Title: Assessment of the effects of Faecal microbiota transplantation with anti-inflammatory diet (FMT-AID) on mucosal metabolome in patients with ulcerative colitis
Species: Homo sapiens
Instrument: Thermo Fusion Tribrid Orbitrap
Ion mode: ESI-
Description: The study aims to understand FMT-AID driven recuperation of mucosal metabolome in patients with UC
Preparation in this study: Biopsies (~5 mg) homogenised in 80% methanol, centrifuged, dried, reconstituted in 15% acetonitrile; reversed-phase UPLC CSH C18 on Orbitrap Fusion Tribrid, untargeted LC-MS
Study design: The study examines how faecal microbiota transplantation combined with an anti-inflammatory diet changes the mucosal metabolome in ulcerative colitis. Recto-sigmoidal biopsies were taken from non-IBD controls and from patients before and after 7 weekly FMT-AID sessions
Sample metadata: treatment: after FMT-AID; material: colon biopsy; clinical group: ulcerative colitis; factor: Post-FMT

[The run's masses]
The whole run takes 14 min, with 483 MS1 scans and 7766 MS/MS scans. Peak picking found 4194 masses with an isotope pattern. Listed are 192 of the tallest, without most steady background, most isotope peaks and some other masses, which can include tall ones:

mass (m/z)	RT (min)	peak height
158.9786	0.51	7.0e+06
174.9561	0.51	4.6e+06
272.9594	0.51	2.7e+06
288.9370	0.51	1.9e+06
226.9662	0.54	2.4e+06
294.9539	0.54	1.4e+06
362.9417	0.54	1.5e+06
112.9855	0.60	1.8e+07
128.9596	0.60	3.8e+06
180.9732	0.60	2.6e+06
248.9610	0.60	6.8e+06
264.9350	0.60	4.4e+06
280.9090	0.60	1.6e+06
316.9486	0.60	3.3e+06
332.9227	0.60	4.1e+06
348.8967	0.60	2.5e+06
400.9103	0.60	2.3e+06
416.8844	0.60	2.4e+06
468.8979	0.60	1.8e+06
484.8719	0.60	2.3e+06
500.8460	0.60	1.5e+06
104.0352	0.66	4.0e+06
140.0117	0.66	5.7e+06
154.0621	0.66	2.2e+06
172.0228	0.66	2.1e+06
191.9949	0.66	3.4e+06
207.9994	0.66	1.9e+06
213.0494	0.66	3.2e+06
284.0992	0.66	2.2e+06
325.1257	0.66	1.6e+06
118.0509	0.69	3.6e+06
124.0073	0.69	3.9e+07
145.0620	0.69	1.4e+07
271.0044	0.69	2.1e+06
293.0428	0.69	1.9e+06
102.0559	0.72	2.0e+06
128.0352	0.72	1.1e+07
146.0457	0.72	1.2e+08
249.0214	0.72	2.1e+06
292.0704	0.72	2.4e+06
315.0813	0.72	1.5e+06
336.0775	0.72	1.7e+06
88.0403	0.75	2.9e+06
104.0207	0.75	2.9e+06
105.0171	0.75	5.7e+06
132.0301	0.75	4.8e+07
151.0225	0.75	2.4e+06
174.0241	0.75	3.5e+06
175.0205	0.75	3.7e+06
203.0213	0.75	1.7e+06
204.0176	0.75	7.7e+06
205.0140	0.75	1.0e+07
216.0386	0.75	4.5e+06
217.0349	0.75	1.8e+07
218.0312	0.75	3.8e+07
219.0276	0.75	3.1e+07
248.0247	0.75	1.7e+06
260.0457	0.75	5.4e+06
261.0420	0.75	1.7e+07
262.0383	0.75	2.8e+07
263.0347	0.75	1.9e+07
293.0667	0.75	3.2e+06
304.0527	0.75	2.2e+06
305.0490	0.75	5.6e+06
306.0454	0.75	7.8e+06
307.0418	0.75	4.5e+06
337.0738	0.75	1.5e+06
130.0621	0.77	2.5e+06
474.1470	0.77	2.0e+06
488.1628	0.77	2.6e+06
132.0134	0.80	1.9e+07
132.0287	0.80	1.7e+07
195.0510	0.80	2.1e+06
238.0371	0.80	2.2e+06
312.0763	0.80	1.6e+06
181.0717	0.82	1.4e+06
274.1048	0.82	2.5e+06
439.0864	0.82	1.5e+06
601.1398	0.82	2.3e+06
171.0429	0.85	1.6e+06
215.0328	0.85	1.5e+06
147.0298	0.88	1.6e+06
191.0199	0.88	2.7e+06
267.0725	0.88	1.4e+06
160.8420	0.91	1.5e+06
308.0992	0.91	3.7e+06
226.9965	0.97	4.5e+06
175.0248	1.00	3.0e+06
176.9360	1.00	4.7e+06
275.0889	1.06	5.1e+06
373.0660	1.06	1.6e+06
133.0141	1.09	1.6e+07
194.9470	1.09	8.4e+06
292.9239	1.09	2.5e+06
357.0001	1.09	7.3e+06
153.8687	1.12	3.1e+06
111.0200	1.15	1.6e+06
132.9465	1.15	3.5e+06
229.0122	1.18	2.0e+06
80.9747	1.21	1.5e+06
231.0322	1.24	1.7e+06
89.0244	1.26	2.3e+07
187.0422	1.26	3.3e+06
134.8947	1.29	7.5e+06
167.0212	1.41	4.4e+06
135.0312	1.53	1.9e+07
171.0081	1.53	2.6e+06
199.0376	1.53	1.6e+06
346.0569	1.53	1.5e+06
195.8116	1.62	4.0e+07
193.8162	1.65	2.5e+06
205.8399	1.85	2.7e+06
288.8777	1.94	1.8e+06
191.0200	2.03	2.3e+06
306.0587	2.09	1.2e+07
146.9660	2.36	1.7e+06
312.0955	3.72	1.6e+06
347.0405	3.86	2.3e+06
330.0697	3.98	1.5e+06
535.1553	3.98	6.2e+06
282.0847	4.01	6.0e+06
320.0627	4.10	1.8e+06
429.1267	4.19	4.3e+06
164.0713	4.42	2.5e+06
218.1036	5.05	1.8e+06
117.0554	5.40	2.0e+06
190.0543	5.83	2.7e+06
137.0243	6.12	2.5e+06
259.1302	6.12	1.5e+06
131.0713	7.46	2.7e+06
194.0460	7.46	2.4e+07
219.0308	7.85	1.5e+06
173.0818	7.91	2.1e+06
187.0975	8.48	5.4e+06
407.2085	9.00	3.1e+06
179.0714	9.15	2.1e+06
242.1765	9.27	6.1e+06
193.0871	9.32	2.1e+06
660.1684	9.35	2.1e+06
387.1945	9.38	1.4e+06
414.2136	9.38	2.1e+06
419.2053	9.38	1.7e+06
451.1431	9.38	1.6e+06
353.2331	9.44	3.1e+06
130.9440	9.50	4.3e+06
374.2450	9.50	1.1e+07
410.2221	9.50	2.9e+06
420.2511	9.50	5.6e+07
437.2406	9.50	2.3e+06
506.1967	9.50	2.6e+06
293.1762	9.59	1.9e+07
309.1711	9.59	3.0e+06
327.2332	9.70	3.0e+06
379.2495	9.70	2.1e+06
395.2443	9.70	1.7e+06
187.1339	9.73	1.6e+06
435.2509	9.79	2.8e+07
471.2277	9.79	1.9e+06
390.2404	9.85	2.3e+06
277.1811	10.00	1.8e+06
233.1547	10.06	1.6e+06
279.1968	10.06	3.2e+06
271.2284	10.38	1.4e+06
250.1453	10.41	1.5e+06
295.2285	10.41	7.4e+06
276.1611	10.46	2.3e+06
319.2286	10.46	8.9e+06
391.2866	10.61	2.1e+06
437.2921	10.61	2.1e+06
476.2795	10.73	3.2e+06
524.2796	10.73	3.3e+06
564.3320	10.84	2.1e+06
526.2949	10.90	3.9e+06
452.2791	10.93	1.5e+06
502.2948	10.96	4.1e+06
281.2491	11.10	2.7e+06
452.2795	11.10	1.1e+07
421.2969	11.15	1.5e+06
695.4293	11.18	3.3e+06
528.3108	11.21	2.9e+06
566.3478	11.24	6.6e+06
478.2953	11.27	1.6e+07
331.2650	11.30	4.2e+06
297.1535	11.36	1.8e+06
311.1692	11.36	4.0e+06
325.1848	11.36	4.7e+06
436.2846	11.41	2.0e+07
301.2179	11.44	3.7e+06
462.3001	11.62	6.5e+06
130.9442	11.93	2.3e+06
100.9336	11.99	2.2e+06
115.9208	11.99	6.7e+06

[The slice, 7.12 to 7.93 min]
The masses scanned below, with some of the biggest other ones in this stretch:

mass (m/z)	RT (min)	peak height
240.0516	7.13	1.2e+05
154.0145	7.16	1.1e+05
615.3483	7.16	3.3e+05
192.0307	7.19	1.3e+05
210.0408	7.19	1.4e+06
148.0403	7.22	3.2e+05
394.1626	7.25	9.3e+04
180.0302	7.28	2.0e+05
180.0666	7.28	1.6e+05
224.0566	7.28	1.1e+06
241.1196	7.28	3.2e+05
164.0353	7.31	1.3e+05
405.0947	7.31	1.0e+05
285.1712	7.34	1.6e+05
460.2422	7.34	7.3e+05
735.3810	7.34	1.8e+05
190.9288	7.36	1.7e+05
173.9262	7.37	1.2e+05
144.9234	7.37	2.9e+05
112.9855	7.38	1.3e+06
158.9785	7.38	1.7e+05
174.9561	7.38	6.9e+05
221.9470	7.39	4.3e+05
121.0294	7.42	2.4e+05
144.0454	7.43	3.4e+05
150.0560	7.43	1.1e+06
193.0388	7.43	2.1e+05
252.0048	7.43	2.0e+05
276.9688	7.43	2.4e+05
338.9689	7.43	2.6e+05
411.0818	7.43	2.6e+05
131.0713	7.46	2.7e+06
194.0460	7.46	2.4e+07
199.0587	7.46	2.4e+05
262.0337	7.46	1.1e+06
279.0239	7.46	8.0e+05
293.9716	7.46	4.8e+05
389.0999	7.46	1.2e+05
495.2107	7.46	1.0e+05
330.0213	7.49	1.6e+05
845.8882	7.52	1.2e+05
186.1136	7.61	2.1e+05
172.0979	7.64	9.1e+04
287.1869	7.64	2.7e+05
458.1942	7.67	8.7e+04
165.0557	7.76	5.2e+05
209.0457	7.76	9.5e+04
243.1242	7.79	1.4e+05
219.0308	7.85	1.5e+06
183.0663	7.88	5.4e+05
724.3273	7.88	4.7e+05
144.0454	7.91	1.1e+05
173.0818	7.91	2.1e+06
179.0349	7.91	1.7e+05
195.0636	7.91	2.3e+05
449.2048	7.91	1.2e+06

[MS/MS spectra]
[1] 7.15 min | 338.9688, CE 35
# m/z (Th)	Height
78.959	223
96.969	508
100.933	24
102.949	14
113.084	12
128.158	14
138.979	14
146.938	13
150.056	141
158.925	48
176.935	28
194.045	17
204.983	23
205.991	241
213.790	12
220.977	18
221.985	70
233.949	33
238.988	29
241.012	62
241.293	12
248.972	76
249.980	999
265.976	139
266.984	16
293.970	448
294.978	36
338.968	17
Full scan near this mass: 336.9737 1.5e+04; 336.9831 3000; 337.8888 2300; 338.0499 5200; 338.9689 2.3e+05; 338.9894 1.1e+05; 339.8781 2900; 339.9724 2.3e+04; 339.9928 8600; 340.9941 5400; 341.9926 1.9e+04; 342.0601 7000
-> Reads as inorganic or metal-containing ion.

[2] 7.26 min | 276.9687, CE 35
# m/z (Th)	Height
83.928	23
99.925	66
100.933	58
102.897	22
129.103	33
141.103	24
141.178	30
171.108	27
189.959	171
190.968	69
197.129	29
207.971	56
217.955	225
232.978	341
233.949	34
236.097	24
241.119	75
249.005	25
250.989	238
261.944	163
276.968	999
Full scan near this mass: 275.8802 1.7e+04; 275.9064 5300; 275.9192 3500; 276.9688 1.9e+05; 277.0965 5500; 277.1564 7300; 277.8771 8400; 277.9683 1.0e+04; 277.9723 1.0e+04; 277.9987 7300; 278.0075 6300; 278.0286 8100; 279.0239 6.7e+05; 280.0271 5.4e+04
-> Reads as inorganic or metal-containing ion.

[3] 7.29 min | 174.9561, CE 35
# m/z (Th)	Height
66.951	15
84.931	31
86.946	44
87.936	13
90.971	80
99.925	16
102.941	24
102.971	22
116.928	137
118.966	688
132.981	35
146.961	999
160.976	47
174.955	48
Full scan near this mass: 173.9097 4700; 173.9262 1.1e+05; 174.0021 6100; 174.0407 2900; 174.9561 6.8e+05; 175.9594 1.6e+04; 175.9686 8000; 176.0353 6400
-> Probably not a sample metabolite as such: calcium adduct ion, CaC3H3O6-.

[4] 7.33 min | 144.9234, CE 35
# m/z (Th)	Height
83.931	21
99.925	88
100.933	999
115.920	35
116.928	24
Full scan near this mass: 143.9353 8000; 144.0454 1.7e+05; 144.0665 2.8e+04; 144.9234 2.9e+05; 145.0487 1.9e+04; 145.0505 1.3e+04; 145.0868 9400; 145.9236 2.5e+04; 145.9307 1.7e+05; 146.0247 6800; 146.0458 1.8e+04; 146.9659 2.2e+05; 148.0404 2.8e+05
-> Reads as inorganic or metal-containing ion.

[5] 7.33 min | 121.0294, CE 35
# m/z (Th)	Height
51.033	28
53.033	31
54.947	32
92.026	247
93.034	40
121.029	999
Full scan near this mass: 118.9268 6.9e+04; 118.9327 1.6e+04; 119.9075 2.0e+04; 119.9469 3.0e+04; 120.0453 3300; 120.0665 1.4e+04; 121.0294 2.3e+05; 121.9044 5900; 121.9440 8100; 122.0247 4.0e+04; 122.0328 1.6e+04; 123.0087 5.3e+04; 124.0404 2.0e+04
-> Losses from the precursor: CO to 93.034. Tentatively 4-hydroxybenzaldehyde, O=Cc1ccc(O)cc1 or a related isomer (C7H6O2, [M-H]-). Likely class: Organooxygen compounds.
Structure candidates for C7H6O2 [M-H]-, most likely first:
- 4-hydroxybenzaldehyde, O=Cc1ccc(O)cc1 (0.48)
- 3-Hydroxybenzaldehyde, O=Cc1cccc(O)c1 (0.11)
- 2-Hydroxybenzaldehyde, O=Cc1ccccc1O (0.09)
- not listed (0.32)

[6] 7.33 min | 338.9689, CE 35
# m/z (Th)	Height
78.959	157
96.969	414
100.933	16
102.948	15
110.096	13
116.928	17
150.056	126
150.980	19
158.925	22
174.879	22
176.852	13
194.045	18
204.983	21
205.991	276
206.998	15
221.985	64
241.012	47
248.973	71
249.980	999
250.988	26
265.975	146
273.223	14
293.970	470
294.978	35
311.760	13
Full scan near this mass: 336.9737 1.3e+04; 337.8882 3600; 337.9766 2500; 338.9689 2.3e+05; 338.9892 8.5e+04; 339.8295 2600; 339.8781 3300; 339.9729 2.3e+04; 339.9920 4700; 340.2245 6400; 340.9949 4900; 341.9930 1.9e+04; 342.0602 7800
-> Reads as inorganic or metal-containing ion.

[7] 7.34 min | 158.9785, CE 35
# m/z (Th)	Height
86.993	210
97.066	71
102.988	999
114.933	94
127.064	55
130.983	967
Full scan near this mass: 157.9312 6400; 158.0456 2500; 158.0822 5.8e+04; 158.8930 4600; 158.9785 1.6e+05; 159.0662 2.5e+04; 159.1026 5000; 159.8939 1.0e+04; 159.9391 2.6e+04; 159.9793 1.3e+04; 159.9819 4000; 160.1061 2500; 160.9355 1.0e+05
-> Probably not a sample metabolite as such: magnesium adduct ion, MgC3H3O6-.

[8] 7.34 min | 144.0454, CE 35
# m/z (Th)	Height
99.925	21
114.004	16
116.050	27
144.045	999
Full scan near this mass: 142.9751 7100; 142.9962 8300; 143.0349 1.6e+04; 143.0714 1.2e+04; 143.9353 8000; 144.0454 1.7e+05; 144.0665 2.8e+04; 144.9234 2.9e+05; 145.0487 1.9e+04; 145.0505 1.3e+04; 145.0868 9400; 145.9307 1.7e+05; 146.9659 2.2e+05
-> Losses from the precursor: CO to 116.050. C9H6NO-; most likely C9H7NO as [M-H]-. No structure assigned.

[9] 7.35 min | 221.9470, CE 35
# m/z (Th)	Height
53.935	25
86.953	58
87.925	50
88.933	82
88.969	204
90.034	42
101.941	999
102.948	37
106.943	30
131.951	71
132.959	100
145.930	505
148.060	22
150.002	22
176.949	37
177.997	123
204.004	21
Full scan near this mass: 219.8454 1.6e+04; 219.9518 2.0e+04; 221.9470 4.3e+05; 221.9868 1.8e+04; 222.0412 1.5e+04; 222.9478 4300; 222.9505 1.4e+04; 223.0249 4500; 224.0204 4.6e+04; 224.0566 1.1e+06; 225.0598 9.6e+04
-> Reads as inorganic or metal-containing ion.

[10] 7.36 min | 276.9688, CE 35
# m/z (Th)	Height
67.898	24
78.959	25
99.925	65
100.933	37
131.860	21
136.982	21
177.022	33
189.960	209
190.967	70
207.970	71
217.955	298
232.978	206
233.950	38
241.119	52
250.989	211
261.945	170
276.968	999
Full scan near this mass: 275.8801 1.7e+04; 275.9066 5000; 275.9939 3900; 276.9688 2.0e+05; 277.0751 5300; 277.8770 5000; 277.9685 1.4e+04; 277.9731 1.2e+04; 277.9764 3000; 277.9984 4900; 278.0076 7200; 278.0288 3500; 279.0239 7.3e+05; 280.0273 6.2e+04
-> Reads as inorganic or metal-containing ion.

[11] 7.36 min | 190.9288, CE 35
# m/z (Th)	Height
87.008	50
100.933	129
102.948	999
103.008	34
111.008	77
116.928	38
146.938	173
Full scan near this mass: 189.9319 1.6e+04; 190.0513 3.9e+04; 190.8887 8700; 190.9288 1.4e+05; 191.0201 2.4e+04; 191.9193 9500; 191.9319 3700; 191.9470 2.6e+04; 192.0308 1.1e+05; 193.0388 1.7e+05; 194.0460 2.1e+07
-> Reads as inorganic or metal-containing ion.

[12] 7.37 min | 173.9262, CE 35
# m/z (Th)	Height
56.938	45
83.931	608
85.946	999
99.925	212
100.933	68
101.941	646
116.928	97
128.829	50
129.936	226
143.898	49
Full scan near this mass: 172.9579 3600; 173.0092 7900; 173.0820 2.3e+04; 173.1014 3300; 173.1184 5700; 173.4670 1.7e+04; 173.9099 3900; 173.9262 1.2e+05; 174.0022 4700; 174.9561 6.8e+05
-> Reads as inorganic or metal-containing ion.

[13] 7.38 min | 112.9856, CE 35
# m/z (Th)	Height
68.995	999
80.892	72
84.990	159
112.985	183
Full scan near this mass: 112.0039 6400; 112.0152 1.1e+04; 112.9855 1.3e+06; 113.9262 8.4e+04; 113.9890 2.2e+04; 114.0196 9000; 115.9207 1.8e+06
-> Losses from the precursor: CO to 84.990, CO2 to 68.995. Tentatively Trifluoroacetic acid, O=C(O)C(F)(F)F (C2HF3O2, [M-H]-). Likely class: Carboxylic acids and derivatives.
Structure candidates for C2HF3O2 [M-H]-, most likely first:
- Trifluoroacetic acid, O=C(O)C(F)(F)F (0.51)
- 2,2-difluoro-2-hydroxyacetyl fluoride, O=C(F)C(O)(F)F (0.20)
- difluoromethyl carbonofluoridate, O=C(F)OC(F)F (0.03)
- not listed (0.26)

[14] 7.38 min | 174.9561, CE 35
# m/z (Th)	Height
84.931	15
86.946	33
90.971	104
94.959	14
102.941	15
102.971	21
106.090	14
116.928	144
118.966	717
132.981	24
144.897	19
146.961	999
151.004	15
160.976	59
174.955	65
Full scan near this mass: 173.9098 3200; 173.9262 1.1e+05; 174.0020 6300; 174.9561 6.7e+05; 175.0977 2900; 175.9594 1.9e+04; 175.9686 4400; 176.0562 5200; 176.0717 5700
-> Probably not a sample metabolite as such: calcium adduct ion, CaC3H3O6-.

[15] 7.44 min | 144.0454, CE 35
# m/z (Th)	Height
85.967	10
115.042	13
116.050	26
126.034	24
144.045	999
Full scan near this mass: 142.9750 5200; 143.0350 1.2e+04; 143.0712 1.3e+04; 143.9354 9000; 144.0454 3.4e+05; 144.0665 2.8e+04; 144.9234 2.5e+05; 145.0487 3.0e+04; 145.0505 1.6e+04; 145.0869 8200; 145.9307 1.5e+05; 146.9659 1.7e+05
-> C9H6NO-; most likely C9H7NO as [M-H]-. No structure assigned.
Structure candidates for C9H7NO [M-H]-, most likely first:
- Indole-3-carboxaldehyde, O=Cc1c[nH]c2ccccc12 (0.28)
- Indole-7-carboxaldehyde, O=Cc1cccc2cc[nH]c12 (0.05)
- 8-hydroxyquinoline, Oc1cccc2cccnc12 (0.05)
- Indole-4-carboxaldehyde, O=Cc1cccc2[nH]ccc12 (0.05)
- Isoquinoline N-oxide, [O-][n+]1ccc2ccccc2c1 (0.03)
- not listed (0.54)

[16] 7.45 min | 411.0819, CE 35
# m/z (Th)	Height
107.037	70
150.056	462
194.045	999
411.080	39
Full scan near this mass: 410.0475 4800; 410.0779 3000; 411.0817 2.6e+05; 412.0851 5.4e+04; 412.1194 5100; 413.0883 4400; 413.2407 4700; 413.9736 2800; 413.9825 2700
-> Composition C18H16N2NaO8-; not identified further. This ion alone may not settle the call.

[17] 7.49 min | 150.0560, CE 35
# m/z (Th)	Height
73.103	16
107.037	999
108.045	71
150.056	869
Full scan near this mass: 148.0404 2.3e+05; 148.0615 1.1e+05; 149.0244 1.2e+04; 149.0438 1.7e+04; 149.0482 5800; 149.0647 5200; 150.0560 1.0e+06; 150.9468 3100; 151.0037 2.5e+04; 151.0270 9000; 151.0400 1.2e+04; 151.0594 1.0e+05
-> C8H8NO2-; most likely C8H9NO2 as [M-H]-. No structure assigned.
Structure candidates for C8H9NO2 [M-H]-, most likely first:
- Acetaminophen, CC(=O)Nc1ccc(O)cc1 (0.45)
- 2-Acetamidophenol, CC(=O)Nc1ccccc1O (0.30)
- not listed (0.25)

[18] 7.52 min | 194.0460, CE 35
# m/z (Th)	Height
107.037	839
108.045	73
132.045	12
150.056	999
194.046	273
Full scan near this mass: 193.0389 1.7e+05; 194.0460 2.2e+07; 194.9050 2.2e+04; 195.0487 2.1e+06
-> C9H9NO4, seen as [M-H]-; assigned to N-Acetyl Mesalazine, CC(=O)Nc1ccc(O)c(C(=O)O)c1. Likely class: Benzene and substituted derivatives.
Structure candidates for C9H9NO4 [M-H]-, most likely first:
- N-Acetyl Mesalazine, CC(=O)Nc1ccc(O)c(C(=O)O)c1 (0.96)
- not listed (0.04)

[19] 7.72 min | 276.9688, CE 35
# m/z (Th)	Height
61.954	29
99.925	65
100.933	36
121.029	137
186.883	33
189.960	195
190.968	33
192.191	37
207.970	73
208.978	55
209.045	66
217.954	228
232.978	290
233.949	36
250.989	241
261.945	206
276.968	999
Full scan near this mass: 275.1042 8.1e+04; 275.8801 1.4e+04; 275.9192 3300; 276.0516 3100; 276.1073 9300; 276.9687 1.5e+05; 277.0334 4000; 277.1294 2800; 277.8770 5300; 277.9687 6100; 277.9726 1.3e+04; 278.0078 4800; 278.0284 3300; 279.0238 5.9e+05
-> Reads as inorganic or metal-containing ion.

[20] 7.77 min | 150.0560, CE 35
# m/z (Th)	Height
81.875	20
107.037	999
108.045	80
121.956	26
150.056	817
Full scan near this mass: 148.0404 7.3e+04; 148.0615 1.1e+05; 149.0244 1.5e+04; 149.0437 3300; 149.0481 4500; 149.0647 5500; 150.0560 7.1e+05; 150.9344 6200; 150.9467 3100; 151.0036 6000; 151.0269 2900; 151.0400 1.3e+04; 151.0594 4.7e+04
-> This mass peaks at the same time as that of scan 18, whose fragments include this mass, so it may be a piece broken off in the ion source. From this scan alone: Tentatively Acetaminophen, CC(=O)Nc1ccc(O)cc1 or a related isomer (C8H9NO2, [M-H]-).
Structure candidates for C8H9NO2 [M-H]-, most likely first:
- Acetaminophen, CC(=O)Nc1ccc(O)cc1 (0.41)
- 2-Acetamidophenol, CC(=O)Nc1ccccc1O (0.20)
- not listed (0.39)

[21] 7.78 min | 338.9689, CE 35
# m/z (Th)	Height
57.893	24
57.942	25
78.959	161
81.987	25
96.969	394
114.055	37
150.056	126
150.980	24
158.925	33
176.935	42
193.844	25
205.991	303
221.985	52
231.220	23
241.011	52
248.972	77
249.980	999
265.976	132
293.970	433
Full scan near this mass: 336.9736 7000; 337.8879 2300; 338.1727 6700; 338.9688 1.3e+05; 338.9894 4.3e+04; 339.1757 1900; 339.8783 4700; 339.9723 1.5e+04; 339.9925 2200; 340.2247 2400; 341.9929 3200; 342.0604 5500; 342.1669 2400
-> Reads as inorganic or metal-containing ion.

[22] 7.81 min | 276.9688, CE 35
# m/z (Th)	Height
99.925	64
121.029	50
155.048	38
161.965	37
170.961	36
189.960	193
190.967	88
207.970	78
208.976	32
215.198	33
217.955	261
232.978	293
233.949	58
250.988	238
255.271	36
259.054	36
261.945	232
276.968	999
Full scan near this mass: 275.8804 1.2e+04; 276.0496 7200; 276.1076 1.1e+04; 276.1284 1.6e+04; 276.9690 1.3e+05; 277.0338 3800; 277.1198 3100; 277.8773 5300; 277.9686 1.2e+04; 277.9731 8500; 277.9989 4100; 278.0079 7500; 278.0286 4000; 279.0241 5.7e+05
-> Reads as inorganic or metal-containing ion.

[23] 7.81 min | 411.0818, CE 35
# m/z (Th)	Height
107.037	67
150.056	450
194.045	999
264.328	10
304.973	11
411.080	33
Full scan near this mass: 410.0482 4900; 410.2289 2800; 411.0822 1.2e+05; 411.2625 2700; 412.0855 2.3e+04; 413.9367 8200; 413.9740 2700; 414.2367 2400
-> This mass peaks at the same time as that of scan 18, and the two masses fit one molecule, C9H9NO4, as [M-H]- there and [2M+Na-2H]- here. From this scan alone: C18H14F3N2O6-; most likely C18H15F3N2O6 as [M-H]-. No structure assigned. Likely class: Benzene and substituted derivatives.
Structure candidates for C18H15F3N2O6 [M-H]-, most likely first:
- CC(=O)Nc1ccc(O)c(C(=O)OCC(=O)Nc2ccc(OC(F)(F)F)cc2)c1 (in silico) (0.23)
- not listed (0.77)

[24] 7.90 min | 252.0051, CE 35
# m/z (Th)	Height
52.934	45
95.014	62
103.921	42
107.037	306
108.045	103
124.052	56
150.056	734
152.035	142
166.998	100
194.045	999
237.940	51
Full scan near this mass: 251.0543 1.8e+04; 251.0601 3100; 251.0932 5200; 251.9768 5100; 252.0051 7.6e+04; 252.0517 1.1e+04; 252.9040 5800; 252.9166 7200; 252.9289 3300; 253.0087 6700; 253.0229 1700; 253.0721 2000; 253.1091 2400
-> Not annotated.

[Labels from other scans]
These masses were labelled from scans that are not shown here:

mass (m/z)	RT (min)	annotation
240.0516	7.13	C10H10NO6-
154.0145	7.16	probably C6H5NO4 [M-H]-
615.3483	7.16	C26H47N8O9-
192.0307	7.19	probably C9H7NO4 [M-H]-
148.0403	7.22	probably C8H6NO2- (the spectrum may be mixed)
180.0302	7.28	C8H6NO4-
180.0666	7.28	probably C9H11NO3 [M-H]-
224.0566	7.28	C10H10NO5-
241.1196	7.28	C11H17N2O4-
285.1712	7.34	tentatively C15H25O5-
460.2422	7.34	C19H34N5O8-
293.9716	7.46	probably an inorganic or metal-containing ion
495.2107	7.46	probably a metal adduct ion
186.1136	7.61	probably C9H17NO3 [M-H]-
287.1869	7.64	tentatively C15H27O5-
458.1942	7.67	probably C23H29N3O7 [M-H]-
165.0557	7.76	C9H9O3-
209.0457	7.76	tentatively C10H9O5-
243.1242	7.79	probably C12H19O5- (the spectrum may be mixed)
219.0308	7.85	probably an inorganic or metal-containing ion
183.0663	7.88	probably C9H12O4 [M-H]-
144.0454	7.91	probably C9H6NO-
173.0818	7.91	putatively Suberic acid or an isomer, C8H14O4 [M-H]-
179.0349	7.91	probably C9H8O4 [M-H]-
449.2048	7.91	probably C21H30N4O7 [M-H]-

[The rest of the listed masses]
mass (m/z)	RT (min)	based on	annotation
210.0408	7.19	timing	probably [M+HCOO]- of the molecule that gives 224.0566 (C8H7NO3)
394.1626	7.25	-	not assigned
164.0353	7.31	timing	probably [M-H]- of the molecule that gives 224.0566 (C8H7NO3)
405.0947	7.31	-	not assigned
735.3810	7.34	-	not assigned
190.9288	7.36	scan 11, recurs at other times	probably an inorganic or metal-containing ion (perhaps background, or a peak's tail)
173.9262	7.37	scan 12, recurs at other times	probably an inorganic or metal-containing ion (perhaps background, or a peak's tail)
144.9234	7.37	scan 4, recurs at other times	probably an inorganic or metal-containing ion (perhaps background, or a peak's tail)
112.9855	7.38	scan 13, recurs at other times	tentatively Trifluoroacetic acid, C2HF3O2 [M-H]-, usually a lab contaminant (perhaps background, or a peak's tail)
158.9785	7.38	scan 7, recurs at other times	probably a magnesium adduct ion (perhaps background, or a peak's tail)
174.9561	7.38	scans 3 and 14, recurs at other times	probably a calcium adduct ion (perhaps background, or a peak's tail)
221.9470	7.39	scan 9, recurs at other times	probably an inorganic or metal-containing ion (perhaps background, or a peak's tail)
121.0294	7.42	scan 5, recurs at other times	tentatively 4-hydroxybenzaldehyde or an isomer, C7H6O2 [M-H]- (perhaps background, or a peak's tail)
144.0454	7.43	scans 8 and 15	probably C9H7NO [M-H]-
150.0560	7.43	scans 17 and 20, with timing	tentatively Acetaminophen or an isomer, C8H9NO2 [M-H]-, though it may just be an in-source fragment of the molecule that gives 194.0460 (N-Acetyl Mesalazine)
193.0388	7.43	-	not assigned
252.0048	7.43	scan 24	not assigned
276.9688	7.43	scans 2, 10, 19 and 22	probably an inorganic or metal-containing ion
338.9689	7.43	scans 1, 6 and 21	probably an inorganic or metal-containing ion
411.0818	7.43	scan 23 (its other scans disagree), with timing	probably C18H15F3N2O6 [M-H]-, though it may just be [2M+Na-2H]- of the molecule that gives 194.0460 (N-Acetyl Mesalazine)
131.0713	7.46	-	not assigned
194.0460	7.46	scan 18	N-Acetyl Mesalazine, C9H9NO4 [M-H]-
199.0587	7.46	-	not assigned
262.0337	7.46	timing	probably [M-H+HCOONa]- of the molecule that gives 194.0460 (N-Acetyl Mesalazine)
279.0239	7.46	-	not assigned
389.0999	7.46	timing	probably [2M-H]- of the molecule that gives 194.0460 (N-Acetyl Mesalazine)
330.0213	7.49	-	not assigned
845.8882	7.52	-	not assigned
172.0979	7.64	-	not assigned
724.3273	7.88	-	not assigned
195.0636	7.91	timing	probably [M+Na-2H]- of the molecule that gives 173.0818 (putatively Suberic acid or an isomer)

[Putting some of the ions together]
- At 7.28 min, 3 masses probably come from one molecule, C8H7NO3: 224.0566 [M+CH3COO]-, 164.0353 [M-H]- and 210.0408 [M+HCOO]-.
- At 7.46 min, 3 masses probably come from one molecule, N-Acetyl Mesalazine (C9H9NO4): 194.0460 [M-H]-, 262.0337 [M-H+HCOONa]- and 389.0999 [2M-H]-.
- At 7.91 min, 2 masses probably come from one molecule, putatively Suberic acid or an isomer (C8H14O4): 173.0818 [M-H]- and 195.0636 [M+Na-2H]-.